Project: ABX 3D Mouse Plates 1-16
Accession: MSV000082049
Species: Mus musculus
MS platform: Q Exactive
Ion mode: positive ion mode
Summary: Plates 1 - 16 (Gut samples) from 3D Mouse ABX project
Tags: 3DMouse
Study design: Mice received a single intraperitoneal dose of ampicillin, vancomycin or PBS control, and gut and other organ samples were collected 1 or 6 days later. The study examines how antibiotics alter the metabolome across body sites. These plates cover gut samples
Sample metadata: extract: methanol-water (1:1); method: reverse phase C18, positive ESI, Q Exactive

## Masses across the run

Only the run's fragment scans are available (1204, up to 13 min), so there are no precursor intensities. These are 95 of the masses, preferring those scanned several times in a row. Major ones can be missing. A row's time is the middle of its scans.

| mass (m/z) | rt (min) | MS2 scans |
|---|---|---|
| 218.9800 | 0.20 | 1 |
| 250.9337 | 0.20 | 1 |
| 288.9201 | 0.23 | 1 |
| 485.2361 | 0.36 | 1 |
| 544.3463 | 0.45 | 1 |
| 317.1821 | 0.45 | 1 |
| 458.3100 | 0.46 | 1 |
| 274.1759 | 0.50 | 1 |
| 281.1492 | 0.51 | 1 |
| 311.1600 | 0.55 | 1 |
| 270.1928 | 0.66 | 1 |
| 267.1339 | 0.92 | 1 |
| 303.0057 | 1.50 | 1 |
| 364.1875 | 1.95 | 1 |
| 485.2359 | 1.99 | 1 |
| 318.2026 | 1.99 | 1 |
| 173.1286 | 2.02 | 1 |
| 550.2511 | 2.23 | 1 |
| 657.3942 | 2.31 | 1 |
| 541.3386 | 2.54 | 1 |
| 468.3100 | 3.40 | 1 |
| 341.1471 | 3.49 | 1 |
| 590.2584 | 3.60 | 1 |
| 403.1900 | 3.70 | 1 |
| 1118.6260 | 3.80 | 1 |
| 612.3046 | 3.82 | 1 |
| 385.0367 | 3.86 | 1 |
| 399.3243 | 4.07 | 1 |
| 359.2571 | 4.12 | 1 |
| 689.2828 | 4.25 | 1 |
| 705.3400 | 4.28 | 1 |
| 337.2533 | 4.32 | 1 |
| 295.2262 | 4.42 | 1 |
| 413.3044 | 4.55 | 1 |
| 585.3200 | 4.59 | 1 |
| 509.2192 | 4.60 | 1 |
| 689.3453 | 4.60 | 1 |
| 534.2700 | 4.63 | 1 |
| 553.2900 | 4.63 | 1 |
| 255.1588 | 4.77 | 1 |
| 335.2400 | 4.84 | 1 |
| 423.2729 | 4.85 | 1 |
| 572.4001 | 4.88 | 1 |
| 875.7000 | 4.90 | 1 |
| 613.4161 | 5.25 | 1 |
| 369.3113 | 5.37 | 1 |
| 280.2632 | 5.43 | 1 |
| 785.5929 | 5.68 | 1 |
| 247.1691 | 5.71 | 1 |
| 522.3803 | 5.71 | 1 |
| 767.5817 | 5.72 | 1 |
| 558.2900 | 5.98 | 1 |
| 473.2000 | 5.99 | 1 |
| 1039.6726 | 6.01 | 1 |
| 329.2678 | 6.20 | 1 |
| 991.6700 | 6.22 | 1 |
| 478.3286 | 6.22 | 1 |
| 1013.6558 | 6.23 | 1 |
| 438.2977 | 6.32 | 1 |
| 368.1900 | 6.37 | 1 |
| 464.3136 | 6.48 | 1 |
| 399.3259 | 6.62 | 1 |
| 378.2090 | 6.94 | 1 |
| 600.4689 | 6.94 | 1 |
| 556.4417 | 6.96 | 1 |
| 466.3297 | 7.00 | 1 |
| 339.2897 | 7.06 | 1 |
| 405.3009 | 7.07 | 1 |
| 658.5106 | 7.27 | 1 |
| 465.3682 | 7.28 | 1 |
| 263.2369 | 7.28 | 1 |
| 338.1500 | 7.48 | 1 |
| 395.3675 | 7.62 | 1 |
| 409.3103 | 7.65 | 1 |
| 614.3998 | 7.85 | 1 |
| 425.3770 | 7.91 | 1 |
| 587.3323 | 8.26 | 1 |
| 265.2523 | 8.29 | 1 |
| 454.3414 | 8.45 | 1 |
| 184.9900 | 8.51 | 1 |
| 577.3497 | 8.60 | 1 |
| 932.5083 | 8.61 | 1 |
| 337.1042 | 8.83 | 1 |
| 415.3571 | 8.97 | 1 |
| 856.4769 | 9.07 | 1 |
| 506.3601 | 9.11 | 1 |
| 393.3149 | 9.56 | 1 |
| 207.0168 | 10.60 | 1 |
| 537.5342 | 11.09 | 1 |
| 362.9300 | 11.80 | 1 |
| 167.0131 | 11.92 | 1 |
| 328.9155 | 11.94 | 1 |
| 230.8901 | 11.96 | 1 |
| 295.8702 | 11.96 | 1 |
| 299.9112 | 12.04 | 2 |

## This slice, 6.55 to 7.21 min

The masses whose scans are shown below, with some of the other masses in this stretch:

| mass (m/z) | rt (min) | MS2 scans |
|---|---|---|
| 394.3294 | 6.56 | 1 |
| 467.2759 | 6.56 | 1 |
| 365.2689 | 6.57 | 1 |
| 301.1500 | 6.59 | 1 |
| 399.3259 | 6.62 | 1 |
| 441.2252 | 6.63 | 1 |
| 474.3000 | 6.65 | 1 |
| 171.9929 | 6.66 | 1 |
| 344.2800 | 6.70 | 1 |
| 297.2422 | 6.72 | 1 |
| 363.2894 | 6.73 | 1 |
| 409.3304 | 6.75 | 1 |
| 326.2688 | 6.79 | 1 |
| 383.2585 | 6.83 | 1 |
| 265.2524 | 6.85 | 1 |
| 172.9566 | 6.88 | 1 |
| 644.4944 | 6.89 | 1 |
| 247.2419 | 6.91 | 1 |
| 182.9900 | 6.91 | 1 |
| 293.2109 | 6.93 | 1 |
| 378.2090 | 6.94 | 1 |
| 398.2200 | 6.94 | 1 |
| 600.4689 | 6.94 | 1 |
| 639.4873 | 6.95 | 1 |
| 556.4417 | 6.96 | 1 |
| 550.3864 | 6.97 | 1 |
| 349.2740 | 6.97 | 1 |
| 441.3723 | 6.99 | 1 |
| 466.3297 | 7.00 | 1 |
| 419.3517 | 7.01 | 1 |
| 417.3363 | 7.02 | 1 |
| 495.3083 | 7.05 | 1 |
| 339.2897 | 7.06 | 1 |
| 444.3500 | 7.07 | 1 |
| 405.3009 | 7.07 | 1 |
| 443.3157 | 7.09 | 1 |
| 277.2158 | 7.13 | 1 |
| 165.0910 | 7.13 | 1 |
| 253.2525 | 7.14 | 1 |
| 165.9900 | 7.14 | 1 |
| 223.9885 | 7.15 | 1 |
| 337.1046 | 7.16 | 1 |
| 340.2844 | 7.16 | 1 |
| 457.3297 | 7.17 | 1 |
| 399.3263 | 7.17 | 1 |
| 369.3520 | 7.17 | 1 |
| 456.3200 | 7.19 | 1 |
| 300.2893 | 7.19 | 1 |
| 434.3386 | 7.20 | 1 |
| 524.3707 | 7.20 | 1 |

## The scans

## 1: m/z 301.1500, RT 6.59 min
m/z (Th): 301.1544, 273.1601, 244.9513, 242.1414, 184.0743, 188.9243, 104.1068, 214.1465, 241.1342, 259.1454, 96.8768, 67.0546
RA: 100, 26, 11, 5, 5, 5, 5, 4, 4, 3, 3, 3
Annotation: Fragments with one fitting formula: 104.1068 C5H14NO+, 67.0546 C5H7+. No confident formula. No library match.

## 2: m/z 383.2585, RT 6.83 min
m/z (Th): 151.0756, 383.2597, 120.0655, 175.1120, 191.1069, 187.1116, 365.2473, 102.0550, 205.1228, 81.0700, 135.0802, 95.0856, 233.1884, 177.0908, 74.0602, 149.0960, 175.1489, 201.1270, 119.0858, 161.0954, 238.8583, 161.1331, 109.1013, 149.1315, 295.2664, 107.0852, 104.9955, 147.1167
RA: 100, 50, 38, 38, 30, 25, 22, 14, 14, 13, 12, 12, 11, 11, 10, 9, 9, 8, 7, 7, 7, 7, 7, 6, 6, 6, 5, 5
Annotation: Tentative composition C25H35O3+. (p = 0.90). Likely class: Prenol lipids.
Peak assignments: 81.0700: C6H9+; 95.0856: C7H11+; 107.0852: C8H11+; 109.1013: C8H13+; 119.0858: C9H11+; 135.0802: C9H11O+; 147.1167: C11H15+; 149.0960: C10H13O+; 151.0756: C9H11O2+; 161.0954: C11H13O+; 161.1331: C12H17+; 175.1120: C12H15O+; 175.1489: C13H19+; 177.0908: C11H13O2+; 187.1116: C13H15O+; 191.1069: C12H15O2+; 201.1270: C14H17O+; 205.1228: C13H17O2+; 365.2473: C25H33O2+ (H2O lost); 383.2597: C25H35O3+ precursor

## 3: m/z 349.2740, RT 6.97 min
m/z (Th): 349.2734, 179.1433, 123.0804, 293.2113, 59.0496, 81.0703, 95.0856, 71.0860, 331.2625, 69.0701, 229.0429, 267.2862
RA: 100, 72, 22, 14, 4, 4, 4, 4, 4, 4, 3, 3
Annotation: The ion is C22H37O3+. (p = 0.99).
Peak assignments: 59.0496: C3H7O+; 69.0701: C5H9+; 71.0860: C5H11+; 81.0703: C6H9+; 95.0856: C7H11+; 123.0804: C8H11O+; 179.1433: C12H19O+; 293.2113: C18H29O3+ (C4H8 lost); 331.2625: C22H35O2+ (H2O lost); 349.2734: C22H37O3+ precursor

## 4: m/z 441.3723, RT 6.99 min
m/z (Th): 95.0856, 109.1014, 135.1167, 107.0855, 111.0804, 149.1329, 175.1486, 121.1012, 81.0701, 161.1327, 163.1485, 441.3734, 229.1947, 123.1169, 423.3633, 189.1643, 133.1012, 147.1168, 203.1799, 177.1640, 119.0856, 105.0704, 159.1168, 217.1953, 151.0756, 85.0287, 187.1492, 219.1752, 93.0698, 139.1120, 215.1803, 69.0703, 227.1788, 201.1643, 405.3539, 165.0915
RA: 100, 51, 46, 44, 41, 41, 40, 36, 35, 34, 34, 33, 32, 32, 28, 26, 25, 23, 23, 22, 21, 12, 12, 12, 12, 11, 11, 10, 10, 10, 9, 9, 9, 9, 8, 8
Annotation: Ion C30H49O2+, likely [M+H]+ of C30H48O2; structure open. (p = 0.81).
Possible structures (probability): Soyaspongenol C, CC1(C)C=CC2(C)CCC3(C)C(=CCC4C5(C)CCC(O)C(C)(CO)C5CCC43C)C2C1 as [M+H]+: 0.29; soyasapogenol B, CC1(C)CC(O)C2(C)CCC3(C)C(=CCC4C5(C)CCC(O)C(C)(CO)C5CCC43C)C2C1 as [M+H-H2O]+: 0.08; CC1C(=O)CCC2C1(C)CCC1C2(C)CCC2(C)C3CC(C)(CO)CCC3(CO)CCC12C as [M+H-H2O]+: 0.03; none of these: 0.60
Peak assignments: 69.0703: C5H9+; 81.0701: C6H9+; 85.0287: C4H5O2+; 93.0698: C7H9+; 95.0856: C7H11+; 105.0704: C8H9+; 107.0855: C8H11+; 109.1014: C8H13+; 111.0804: C7H11O+; 119.0856: C9H11+; 121.1012: C9H13+; 123.1169: C9H15+; 133.1012: C10H13+; 135.1167: C10H15+; 139.1120: C9H15O+; 147.1168: C11H15+; 149.1329: C11H17+; 151.0756: C9H11O2+; 159.1168: C12H15+; 161.1327: C12H17+; 163.1485: C12H19+; 165.0915: C10H13O2+; 175.1486: C13H19+; 177.1640: C13H21+; 187.1492: C14H19+; 189.1643: C14H21+; 201.1643: C15H21+; 203.1799: C15H23+; 215.1803: C16H23+; 217.1953: C16H25+; 219.1752: C15H23O+; 227.1788: C17H23+; 229.1947: C17H25+; 405.3539: C30H45+ (2 H2O lost); 423.3633: C30H47O+ (H2O lost); 441.3734: C30H49O2+ precursor

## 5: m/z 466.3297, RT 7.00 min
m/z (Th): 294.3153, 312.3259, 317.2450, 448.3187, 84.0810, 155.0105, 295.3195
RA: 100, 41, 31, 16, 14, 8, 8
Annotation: Ion C23H49NO6P+, likely [M+H]+ of C23H48NO6P; structure open. (p = 0.94).
Possible structures for C23H48NO6P [M+H]+ (probability): CCCCCCCCC=CCCCCCCCCNCCOP(=O)(O)OCC(O)CO (in silico): 0.09; none of these: 0.91
Peak assignments: 84.0810: C5H10N+; 155.0105: C3H8O5P+; 294.3153: C20H40N+; 312.3259: C20H42NO+; 448.3187: C23H47NO5P+ (H2O lost)

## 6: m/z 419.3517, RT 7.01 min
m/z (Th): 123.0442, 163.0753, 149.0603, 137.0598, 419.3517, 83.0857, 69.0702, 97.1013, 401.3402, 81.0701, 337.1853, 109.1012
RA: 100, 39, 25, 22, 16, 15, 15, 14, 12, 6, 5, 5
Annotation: The ion is C27H47O3+. (p = 0.99).
Possible structures for C27H46O3 [M+H]+ (probability): 1-(3,5-dihydroxyphenyl)henicosan-2-one, CCCCCCCCCCCCCCCCCCCC(=O)Cc1cc(O)cc(O)c1: 0.05; 2-(21-hydroxyhenicos-1-enyl)benzene-1,3-diol, OCCCCCCCCCCCCCCCCCCCC=Cc1c(O)cccc1O: 0.03; OCCCCCCC=CCCCCCCCCCCCCCc1cc(O)cc(O)c1 (in silico): 0.03; none of these: 0.89
Peak assignments: 69.0702: C5H9+; 81.0701: C6H9+; 83.0857: C6H11+; 97.1013: C7H13+; 109.1012: C8H13+; 123.0442: C7H7O2+; 137.0598: C8H9O2+; 149.0603: C9H9O2+; 163.0753: C10H11O2+; 401.3402: C27H45O2+ (H2O lost); 419.3517: C27H47O3+ precursor

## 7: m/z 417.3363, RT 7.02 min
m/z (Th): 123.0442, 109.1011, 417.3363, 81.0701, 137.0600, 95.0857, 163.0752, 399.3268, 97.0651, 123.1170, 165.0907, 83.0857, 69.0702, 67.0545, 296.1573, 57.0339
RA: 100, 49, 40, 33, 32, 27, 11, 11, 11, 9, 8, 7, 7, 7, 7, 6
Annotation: The ion is C27H45O3+. (p = 1.00).
Peak assignments: 57.0339: C3H5O+; 67.0545: C5H7+; 69.0702: C5H9+; 81.0701: C6H9+; 83.0857: C6H11+; 95.0857: C7H11+; 97.0651: C6H9O+; 109.1011: C8H13+; 123.0442: C7H7O2+; 123.1170: C9H15+; 137.0600: C8H9O2+; 163.0752: C10H11O2+; 165.0907: C10H13O2+; 399.3268: C27H43O2+ (H2O lost); 417.3363: C27H45O3+ precursor

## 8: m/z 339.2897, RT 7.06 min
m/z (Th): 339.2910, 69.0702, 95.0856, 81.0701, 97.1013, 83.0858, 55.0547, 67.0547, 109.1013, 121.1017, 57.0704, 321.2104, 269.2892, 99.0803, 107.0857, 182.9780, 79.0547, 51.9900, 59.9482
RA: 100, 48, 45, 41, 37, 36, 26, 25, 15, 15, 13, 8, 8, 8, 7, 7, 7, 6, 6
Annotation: The ion is C21H39O3+. (p = 1.00). Likely class: Glycerolipids.
Peak assignments: 55.0547: C4H7+; 57.0704: C4H9+; 67.0547: C5H7+; 69.0702: C5H9+; 79.0547: C6H7+; 81.0701: C6H9+; 83.0858: C6H11+; 95.0856: C7H11+; 97.1013: C7H13+; 99.0803: C6H11O+; 107.0857: C8H11+; 109.1013: C8H13+; 121.1017: C9H13+; 339.2910: C21H39O3+ precursor

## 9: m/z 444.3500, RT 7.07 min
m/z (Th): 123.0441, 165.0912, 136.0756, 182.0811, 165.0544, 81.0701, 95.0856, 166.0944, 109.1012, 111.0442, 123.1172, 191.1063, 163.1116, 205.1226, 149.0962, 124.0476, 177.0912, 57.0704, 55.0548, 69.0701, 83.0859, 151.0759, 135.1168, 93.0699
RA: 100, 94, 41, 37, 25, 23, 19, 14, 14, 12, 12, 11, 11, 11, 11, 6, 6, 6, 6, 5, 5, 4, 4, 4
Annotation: Ranked ion formulas (unconfirmed): C25H50NO3S+ 0.70. Top candidate: [M+H]+ of C25H49NO3S. Assuming C25H50NO3S+: fragment formulas: 205.1226 C13H17O2+, 191.1063 C12H15O2+, 177.0912 C11H13O2+, 165.0912 C10H13O2+, 163.1116 C11H15O+, 151.0759 C9H11O2+, 149.0962 C10H13O+, 136.0756 C8H10NO+, 135.1168 C10H15+, 123.1172 C9H15+, 123.0441 C7H7O2+, 111.0442 C6H7O2+, 109.1012 C8H13+, 95.0856 C7H11+, 93.0699 C7H9+, 83.0859 C6H11+, 81.0701 C6H9+, 69.0701 C5H9+, 57.0704 C4H9+, 55.0548 C4H7+. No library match.

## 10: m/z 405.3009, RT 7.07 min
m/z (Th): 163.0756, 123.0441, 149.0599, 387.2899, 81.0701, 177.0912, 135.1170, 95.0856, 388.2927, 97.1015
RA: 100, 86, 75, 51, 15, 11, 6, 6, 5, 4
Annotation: The ion is C25H41O4+. (p = 1.00).
Peak assignments: 81.0701: C6H9+; 95.0856: C7H11+; 97.1015: C7H13+; 123.0441: C7H7O2+; 135.1170: C10H15+; 149.0599: C9H9O2+; 163.0756: C10H11O2+; 177.0912: C11H13O2+; 387.2899: C25H39O3+ (H2O lost)

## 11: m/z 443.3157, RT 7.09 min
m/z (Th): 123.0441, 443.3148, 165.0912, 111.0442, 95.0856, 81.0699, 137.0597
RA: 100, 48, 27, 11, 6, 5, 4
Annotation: Ion C28H43O4+, likely [M+H]+ of C28H42O4; structure open. (p = 0.92).
Possible structures for C28H42O4 [M+H]+ (probability): 5-[16-(3,5-dihydroxyphenyl)hexadecyl]benzene-1,3-diol, Oc1cc(O)cc(CCCCCCCCCCCCCCCCc2cc(O)cc(O)c2)c1 (in silico): 0.20; none of these: 0.80
Peak assignments: 81.0699: C6H9+; 95.0856: C7H11+; 111.0442: C6H7O2+; 123.0441: C7H7O2+; 137.0597: C8H9O2+; 165.0912: C10H13O2+; 443.3148: C28H43O4+ precursor

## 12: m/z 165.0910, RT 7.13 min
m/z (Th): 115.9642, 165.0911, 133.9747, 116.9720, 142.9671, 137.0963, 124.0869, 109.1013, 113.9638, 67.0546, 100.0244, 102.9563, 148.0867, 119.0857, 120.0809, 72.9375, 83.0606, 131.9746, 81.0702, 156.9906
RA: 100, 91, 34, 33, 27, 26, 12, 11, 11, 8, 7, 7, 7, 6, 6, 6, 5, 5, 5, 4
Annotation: Tentative composition C10H13O2+. Some main peaks are unassigned, so the spectrum may be mixed.

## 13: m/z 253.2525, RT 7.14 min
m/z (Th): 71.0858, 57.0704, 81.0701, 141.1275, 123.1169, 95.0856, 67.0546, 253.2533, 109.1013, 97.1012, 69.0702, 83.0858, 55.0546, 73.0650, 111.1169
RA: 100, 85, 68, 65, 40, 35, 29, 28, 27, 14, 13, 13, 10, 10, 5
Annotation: The ion is C17H33O+. (p = 1.00).
Peak assignments: 55.0546: C4H7+; 57.0704: C4H9+; 67.0546: C5H7+; 69.0702: C5H9+; 71.0858: C5H11+; 73.0650: C4H9O+; 81.0701: C6H9+; 83.0858: C6H11+; 95.0856: C7H11+; 97.1012: C7H13+; 109.1013: C8H13+; 111.1169: C8H15+; 123.1169: C9H15+; 141.1275: C9H17O+; 253.2533: C17H33O+ precursor

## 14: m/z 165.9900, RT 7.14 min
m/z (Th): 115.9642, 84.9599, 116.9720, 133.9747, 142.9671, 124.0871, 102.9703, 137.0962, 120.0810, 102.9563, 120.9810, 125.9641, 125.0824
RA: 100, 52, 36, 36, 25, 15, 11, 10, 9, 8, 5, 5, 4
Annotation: Reads as inorganic or metal-containing ion. (p = 0.80)

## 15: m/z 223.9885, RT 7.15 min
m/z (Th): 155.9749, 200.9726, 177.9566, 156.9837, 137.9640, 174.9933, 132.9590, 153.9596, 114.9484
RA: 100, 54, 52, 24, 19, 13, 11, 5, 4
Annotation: Reads as inorganic or metal-containing ion. (p = 0.80)

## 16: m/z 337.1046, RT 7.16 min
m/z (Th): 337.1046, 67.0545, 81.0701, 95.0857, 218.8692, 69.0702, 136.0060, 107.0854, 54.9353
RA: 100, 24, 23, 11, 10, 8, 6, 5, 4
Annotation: Tentative composition C18H18NaO5+. (p = 0.70).
Peak assignments: 67.0545: C5H7+; 69.0702: C5H9+; 81.0701: C6H9+; 95.0857: C7H11+; 107.0854: C8H11+; 337.1046: C18H18NaO5+ precursor

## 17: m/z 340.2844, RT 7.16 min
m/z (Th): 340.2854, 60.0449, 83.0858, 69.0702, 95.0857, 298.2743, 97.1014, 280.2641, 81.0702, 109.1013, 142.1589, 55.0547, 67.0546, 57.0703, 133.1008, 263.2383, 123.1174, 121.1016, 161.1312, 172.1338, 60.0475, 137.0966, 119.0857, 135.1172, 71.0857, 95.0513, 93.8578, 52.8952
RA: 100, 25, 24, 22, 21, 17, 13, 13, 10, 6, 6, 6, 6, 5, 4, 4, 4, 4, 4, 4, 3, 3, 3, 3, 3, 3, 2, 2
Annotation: The ion is C20H38NO3+. (p = 1.00).
Peak assignments: 55.0547: C4H7+; 57.0703: C4H9+; 60.0449: C2H6NO+; 67.0546: C5H7+; 69.0702: C5H9+; 71.0857: C5H11+; 81.0702: C6H9+; 83.0858: C6H11+; 95.0857: C7H11+; 97.1014: C7H13+; 109.1013: C8H13+; 119.0857: C9H11+; 121.1016: C9H13+; 123.1174: C9H15+; 133.1008: C10H13+; 135.1172: C10H15+; 137.0966: C9H13O+; 142.1589: C9H20N+; 172.1338: C9H18NO2+; 263.2383: C18H31O+ (C2H7NO2 lost); 280.2641: C18H34NO+ (C2H4O2 lost); 298.2743: C18H36NO2+ (C2H2O lost); 340.2854: C20H38NO3+ precursor

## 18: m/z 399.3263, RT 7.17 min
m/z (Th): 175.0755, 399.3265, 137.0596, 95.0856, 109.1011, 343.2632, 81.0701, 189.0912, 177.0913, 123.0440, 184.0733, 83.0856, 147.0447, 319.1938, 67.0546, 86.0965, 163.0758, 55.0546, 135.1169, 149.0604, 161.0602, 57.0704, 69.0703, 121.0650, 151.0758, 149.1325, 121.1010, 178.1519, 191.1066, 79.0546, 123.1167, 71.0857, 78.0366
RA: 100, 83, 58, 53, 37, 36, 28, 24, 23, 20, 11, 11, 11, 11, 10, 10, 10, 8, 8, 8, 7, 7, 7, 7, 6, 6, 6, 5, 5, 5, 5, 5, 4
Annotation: Tentative composition C27H43O2+. This ion alone may not settle the call. (p = 0.65).
Peak assignments: 55.0546: C4H7+; 57.0704: C4H9+; 67.0546: C5H7+; 69.0703: C5H9+; 71.0857: C5H11+; 79.0546: C6H7+; 81.0701: C6H9+; 83.0856: C6H11+; 95.0856: C7H11+; 109.1011: C8H13+; 121.0650: C8H9O+; 121.1010: C9H13+; 123.0440: C7H7O2+; 123.1167: C9H15+; 135.1169: C10H15+; 137.0596: C8H9O2+; 147.0447: C9H7O2+; 149.0604: C9H9O2+; 149.1325: C11H17+; 151.0758: C9H11O2+; 161.0602: C10H9O2+; 163.0758: C10H11O2+; 175.0755: C11H11O2+; 177.0913: C11H13O2+; 189.0912: C12H13O2+; 191.1066: C12H15O2+; 343.2632: C23H35O2+ (C4H8 lost); 399.3265: C27H43O2+ precursor

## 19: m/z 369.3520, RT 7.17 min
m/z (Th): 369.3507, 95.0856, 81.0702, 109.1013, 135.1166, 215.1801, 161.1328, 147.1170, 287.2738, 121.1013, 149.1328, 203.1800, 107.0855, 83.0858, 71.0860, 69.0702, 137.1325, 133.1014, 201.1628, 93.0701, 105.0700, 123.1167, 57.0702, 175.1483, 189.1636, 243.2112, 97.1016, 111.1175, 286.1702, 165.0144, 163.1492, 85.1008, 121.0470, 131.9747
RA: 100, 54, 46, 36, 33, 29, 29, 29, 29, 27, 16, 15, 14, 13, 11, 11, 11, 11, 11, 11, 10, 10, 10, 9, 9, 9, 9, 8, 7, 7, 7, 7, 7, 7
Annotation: The ion is C27H45+. (p = 1.00). Likely class: Steroids and steroid derivatives.
Peak assignments: 57.0702: C4H9+; 69.0702: C5H9+; 71.0860: C5H11+; 81.0702: C6H9+; 83.0858: C6H11+; 85.1008: C6H13+; 93.0701: C7H9+; 95.0856: C7H11+; 97.1016: C7H13+; 105.0700: C8H9+; 107.0855: C8H11+; 109.1013: C8H13+; 111.1175: C8H15+; 121.1013: C9H13+; 123.1167: C9H15+; 133.1014: C10H13+; 135.1166: C10H15+; 137.1325: C10H17+; 147.1170: C11H15+; 149.1328: C11H17+; 161.1328: C12H17+; 163.1492: C12H19+; 175.1483: C13H19+; 189.1636: C14H21+; 203.1800: C15H23+; 215.1801: C16H23+; 243.2112: C18H27+; 287.2738: C21H35+ (C6H10 lost); 369.3507: C27H45+ precursor

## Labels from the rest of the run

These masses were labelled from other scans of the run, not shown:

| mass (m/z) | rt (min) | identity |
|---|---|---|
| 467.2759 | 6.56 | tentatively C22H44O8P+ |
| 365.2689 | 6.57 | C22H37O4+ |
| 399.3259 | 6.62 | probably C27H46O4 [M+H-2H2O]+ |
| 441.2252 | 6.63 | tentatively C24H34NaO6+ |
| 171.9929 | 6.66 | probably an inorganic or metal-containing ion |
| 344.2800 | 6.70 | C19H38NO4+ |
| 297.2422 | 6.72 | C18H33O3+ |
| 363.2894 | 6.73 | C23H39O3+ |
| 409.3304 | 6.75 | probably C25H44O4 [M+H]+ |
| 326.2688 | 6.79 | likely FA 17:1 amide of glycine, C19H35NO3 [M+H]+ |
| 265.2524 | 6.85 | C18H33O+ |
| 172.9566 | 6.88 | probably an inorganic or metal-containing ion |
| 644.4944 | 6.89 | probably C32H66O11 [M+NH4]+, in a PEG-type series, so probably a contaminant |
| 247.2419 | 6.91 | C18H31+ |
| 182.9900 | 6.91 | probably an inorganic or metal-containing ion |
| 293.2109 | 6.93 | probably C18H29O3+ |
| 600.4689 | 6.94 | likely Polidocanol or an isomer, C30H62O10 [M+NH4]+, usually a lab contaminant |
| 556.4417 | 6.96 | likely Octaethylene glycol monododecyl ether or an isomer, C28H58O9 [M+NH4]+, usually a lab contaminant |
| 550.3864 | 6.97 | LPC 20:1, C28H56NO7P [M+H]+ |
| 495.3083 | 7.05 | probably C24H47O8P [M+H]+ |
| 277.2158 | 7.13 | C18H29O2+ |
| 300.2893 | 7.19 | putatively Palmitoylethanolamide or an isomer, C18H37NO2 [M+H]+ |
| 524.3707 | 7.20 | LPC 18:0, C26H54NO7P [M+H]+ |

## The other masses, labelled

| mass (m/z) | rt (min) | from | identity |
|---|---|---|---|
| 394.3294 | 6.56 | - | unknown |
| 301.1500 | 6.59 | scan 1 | unknown |
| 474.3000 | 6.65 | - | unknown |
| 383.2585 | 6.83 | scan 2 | tentatively C25H35O3+ |
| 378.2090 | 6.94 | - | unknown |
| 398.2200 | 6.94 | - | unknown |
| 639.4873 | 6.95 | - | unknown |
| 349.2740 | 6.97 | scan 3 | C22H37O3+ |
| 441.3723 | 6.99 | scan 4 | probably C30H48O2 [M+H]+ |
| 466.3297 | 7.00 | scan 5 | probably C23H48NO6P [M+H]+ |
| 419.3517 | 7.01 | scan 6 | C27H47O3+ |
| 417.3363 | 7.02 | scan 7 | C27H45O3+ |
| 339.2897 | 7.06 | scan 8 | C21H39O3+ |
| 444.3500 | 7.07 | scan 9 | unknown |
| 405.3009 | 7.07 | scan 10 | C25H41O4+ |
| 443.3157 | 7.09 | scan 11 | probably C28H42O4 [M+H]+ |
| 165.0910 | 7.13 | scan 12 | tentatively C10H13O2+ (the spectrum may be mixed) |
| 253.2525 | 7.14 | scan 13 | C17H33O+ |
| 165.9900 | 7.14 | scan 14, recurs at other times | probably an inorganic or metal-containing ion (perhaps background, or a peak's tail) |
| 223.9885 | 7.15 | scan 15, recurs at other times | probably an inorganic or metal-containing ion (perhaps background, or a peak's tail) |
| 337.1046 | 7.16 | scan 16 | tentatively C18H18NaO5+ |
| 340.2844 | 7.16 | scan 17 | C20H38NO3+ |
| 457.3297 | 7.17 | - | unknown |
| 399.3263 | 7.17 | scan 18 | tentatively C27H43O2+ |
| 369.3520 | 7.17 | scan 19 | C27H45+ |
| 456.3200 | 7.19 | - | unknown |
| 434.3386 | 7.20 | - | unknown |